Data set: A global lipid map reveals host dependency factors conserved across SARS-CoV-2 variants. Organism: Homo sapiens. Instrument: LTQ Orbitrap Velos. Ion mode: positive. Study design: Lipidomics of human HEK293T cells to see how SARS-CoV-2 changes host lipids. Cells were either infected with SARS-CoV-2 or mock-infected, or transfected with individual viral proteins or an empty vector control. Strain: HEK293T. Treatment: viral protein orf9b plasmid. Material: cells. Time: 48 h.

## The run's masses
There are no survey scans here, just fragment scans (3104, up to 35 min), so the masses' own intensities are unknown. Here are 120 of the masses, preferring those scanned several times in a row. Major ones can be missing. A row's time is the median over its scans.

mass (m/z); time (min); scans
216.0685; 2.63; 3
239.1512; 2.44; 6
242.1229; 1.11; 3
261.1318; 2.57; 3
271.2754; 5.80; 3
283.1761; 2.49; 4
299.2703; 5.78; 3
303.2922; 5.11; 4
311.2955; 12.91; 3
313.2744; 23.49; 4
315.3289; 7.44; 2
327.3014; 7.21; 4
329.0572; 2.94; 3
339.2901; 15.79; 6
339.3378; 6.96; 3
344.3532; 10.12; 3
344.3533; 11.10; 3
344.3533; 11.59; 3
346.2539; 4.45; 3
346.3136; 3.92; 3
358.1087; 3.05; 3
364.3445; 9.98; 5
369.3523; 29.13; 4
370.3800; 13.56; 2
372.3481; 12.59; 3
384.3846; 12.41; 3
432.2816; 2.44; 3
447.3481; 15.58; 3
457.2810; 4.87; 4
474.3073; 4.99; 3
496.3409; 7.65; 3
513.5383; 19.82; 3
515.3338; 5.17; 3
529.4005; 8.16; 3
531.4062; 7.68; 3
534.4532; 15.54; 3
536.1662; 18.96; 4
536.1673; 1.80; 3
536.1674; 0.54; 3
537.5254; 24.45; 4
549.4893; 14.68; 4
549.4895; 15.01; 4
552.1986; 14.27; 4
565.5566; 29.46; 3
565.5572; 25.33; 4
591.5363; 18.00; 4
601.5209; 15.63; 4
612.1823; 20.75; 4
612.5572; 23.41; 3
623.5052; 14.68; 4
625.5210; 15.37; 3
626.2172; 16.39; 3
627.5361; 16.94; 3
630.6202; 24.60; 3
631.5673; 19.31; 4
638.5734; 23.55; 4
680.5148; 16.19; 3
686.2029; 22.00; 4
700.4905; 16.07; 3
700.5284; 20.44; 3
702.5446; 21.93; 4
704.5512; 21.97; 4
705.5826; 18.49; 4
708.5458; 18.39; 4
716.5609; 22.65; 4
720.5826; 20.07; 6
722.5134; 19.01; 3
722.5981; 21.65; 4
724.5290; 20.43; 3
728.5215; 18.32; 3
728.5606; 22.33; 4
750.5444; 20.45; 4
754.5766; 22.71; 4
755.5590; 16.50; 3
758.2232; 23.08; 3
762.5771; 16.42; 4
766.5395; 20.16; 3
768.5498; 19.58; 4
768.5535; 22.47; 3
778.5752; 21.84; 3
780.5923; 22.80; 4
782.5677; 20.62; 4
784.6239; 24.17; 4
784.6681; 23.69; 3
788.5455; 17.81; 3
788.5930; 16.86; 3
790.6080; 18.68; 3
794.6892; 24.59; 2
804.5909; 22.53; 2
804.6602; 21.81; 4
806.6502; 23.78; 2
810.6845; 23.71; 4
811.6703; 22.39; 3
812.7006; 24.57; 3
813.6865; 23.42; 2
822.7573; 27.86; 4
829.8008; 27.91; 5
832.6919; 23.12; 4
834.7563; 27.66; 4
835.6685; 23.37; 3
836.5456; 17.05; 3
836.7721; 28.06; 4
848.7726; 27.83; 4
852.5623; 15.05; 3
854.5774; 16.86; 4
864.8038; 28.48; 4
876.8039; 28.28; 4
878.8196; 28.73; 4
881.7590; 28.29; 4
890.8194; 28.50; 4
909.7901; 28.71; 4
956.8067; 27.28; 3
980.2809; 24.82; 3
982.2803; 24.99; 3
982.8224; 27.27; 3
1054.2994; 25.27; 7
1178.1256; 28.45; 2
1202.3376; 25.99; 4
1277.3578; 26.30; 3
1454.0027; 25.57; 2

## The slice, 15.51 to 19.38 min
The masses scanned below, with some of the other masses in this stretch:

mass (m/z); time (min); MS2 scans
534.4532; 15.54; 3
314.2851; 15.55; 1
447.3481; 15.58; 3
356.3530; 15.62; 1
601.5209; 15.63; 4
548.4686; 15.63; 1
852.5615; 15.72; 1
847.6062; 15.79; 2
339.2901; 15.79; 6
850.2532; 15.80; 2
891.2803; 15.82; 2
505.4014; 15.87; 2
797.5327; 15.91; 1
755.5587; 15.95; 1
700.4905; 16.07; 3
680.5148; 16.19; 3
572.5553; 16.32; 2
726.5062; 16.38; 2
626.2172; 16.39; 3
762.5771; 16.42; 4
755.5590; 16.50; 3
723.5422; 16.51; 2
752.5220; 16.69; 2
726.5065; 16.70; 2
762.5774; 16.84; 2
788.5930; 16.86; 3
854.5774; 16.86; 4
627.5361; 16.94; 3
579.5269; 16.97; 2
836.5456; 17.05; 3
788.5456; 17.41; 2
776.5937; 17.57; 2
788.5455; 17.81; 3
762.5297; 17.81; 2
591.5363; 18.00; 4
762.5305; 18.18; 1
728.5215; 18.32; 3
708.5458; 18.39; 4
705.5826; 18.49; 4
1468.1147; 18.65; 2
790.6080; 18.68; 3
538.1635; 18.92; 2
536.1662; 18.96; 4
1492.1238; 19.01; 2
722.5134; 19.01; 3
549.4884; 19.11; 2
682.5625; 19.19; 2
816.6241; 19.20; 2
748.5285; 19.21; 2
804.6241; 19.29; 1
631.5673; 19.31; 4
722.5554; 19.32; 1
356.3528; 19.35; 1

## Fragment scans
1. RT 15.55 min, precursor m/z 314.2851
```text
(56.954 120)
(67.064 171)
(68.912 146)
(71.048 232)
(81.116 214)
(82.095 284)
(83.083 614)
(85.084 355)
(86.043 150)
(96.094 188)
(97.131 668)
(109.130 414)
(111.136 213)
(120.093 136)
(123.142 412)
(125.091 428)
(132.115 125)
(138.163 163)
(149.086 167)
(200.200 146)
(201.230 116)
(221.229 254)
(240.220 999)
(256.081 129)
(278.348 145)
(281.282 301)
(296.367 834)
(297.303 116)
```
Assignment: Best ion formula, uncertain: C22H36N+. May be an in-source fragment. Much of the strong signal is not assigned to this ion.

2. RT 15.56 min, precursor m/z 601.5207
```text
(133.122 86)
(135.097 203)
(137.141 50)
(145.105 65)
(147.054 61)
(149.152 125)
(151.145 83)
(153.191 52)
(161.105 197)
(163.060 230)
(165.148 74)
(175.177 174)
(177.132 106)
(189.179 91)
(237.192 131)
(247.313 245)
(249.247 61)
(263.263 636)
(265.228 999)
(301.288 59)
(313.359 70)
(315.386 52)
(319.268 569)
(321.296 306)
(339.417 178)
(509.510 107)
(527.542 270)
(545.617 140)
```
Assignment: Best ion formula, uncertain: C39H69O4+. This scan alone may not settle the call. Much of the strong signal is not assigned to this ion.

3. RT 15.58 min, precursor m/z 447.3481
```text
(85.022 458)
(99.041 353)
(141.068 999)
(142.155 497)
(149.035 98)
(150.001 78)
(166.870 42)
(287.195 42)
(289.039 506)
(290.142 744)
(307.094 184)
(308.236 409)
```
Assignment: Best ion formula, uncertain: C28H47O4+. This scan alone may not settle the call. Much of the strong signal is not assigned to this ion.

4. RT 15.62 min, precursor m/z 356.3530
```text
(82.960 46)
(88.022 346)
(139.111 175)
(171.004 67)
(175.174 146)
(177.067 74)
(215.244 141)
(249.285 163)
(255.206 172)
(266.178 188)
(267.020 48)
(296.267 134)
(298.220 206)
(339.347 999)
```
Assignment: Best ion formula, uncertain: C22H46NO2+.

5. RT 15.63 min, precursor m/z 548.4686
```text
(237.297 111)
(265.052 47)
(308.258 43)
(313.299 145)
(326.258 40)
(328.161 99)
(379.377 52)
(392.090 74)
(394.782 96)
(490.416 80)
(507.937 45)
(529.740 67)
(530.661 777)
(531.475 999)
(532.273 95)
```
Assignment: Best ion formula, uncertain: C34H62NO4+. Much of the strong signal is not assigned to this ion.

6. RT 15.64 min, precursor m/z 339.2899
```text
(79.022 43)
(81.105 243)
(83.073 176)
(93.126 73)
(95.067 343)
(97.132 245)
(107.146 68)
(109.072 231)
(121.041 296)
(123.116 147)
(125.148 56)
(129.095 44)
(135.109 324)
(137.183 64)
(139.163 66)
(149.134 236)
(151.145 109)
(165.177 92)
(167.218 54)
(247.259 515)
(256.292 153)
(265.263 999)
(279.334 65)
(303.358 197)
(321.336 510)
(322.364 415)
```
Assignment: The ion is C21H39O3+. This scan alone may not settle the call. Much of the strong signal is not assigned to this ion.

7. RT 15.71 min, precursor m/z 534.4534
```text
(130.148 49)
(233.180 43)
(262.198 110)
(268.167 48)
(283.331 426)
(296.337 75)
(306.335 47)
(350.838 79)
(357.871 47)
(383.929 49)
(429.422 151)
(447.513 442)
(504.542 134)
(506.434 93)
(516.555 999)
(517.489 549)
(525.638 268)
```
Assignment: Best ion formula, uncertain: C33H60NO4+. This scan alone may not settle the call. Much of the strong signal is not assigned to this ion.

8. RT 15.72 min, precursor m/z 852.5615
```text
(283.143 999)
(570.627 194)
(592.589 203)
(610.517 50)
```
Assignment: Best ion formula, uncertain: C43H83NO13P+. This scan alone may not settle the call. (p = 0.69).
Assigned peaks:
  610.517 = C33H73NO6P+
  283.143 = C14H21NO5+•

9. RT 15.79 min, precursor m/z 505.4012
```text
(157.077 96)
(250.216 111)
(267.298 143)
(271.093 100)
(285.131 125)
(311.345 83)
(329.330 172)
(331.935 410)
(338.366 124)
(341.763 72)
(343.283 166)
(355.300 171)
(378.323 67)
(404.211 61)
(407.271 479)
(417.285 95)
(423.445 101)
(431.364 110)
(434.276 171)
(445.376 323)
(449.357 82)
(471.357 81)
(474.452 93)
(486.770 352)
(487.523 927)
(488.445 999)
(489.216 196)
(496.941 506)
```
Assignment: Best ion formula, uncertain: C30H53N2O4+. This scan alone may not settle the call. Much of the strong signal is not assigned to this ion.

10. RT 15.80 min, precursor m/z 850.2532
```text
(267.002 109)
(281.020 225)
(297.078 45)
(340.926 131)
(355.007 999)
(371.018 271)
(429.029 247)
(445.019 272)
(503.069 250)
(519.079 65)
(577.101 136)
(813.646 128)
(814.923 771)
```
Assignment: Reads as siloxane background ion. This scan alone may not settle the call. (p = 0.93)

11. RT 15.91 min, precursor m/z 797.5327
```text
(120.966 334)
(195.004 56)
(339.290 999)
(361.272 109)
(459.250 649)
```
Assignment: Best ion formula, uncertain: C42H79NaO10P+.
Assigned peaks:
  459.250 = C21H41NaO7P+
  361.272 = C21H38NaO3+
  339.290 = C21H39O3+
  195.004 = C3H9NaO6P+

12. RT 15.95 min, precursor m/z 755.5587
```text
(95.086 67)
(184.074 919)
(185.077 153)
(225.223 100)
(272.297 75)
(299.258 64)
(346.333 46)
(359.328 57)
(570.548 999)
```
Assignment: Low-mass fragments fit 95.086 C7H11+. Formula candidates: C45H75N2O7+, score 0.21.

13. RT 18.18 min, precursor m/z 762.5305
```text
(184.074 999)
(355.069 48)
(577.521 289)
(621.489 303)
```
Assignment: Ion C40H77NO10P+, likely [M+H]+ of C40H76NO10P; structure open. (p = 0.97). Class: Glycerophospholipids.
Assigned peaks:
  621.489 = C34H70O7P+
  577.521 = C37H69O4+
  184.074 = C5H15NO4P+

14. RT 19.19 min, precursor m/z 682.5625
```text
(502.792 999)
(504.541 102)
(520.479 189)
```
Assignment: Reads as inorganic or metal-containing ion. (p = 0.65)

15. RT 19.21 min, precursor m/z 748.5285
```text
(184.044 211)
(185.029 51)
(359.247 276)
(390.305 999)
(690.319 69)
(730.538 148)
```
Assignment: Best ion formula, uncertain: C43H75NO7P+.
Assigned peaks:
  359.247 = C22H33NO3+•

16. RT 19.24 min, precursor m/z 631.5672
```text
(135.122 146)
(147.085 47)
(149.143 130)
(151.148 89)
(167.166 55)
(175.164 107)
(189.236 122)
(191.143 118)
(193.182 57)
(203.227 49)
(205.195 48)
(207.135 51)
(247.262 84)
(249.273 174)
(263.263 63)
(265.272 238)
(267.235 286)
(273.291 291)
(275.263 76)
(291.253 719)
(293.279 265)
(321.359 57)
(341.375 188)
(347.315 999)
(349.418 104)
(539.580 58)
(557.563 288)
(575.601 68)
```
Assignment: Best ion formula, uncertain: C41H75O4+.

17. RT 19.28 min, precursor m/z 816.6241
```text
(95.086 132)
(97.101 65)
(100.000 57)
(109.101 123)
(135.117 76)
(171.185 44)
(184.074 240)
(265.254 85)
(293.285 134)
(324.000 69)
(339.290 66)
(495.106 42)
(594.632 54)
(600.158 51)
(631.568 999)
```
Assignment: Low-mass fragments fit 135.117 C10H15+, 109.101 C8H13+, 97.101 C7H13+, 95.086 C7H11+.

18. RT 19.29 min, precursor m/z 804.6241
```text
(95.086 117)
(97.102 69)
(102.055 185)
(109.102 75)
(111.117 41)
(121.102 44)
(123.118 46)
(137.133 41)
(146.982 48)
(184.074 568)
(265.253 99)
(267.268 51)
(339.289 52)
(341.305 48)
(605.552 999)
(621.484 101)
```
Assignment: Low-mass fragments fit 109.102 C8H13+, 102.055 C4H8NO2+, 97.102 C7H13+, 95.086 C7H11+.

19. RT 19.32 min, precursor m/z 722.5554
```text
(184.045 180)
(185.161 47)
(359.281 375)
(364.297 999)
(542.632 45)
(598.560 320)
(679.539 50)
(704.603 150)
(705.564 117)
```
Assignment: A weak lead: HexCer 34:1;O2, C40H77NO8, [M+Na]+. This ion alone may not settle the call. (p = 0.60).
Assigned peaks:
  359.281 = C20H39O5+

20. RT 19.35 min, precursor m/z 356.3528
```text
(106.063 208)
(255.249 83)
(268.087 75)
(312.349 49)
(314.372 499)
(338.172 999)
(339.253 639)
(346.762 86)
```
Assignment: Best ion formula, uncertain: C22H46NO2+. Much of the strong signal is not assigned to this ion.

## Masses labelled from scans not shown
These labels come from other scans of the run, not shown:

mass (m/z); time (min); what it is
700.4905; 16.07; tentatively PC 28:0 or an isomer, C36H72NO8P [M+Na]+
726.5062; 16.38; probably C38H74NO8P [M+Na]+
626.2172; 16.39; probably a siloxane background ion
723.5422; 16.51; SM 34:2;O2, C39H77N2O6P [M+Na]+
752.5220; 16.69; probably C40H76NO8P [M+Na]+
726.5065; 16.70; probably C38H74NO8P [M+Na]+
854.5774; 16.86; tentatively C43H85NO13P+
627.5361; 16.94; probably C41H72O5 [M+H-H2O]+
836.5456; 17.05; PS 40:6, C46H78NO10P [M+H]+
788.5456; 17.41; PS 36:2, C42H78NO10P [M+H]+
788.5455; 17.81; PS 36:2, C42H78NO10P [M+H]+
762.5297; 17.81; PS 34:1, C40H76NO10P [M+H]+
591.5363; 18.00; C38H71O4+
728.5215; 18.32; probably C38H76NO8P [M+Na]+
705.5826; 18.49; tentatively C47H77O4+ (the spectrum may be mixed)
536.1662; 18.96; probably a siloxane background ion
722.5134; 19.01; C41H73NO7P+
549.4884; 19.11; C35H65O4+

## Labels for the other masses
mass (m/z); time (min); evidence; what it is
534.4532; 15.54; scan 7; tentatively C33H60NO4+ (the spectrum may be mixed)
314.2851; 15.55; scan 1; tentatively C22H36N+ (the spectrum may be mixed)
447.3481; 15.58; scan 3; tentatively C28H47O4+ (the spectrum may be mixed)
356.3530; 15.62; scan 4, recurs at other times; tentatively C22H46NO2+ (perhaps background, or a peak's tail)
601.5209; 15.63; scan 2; tentatively C39H69O4+ (the spectrum may be mixed)
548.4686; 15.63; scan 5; tentatively C34H62NO4+ (the spectrum may be mixed)
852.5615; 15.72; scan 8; tentatively C43H83NO13P+
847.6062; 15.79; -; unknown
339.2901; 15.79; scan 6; probably C21H39O3+ (the spectrum may be mixed)
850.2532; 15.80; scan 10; probably a siloxane background ion
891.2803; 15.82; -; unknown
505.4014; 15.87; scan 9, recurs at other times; tentatively C30H53N2O4+ (the spectrum may be mixed) (perhaps background, or a peak's tail)
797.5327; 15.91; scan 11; tentatively C42H79NaO10P+
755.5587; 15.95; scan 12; unknown
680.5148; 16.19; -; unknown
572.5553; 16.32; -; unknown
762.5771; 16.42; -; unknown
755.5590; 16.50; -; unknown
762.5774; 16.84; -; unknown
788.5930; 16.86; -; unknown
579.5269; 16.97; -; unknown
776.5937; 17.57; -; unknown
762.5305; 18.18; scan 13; probably C40H76NO10P [M+H]+
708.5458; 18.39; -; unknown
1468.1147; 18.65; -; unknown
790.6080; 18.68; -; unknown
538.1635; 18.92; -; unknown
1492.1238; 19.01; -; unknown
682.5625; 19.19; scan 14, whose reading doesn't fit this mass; unknown
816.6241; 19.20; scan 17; unknown
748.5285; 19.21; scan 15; tentatively C43H75NO7P+
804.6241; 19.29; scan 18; unknown
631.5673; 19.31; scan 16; tentatively C41H75O4+
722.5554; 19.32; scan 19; tentatively HexCer 34:1;O2, C40H77NO8 [M+Na]+
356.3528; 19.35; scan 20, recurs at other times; tentatively C22H46NO2+ (the spectrum may be mixed) (perhaps background, or a peak's tail)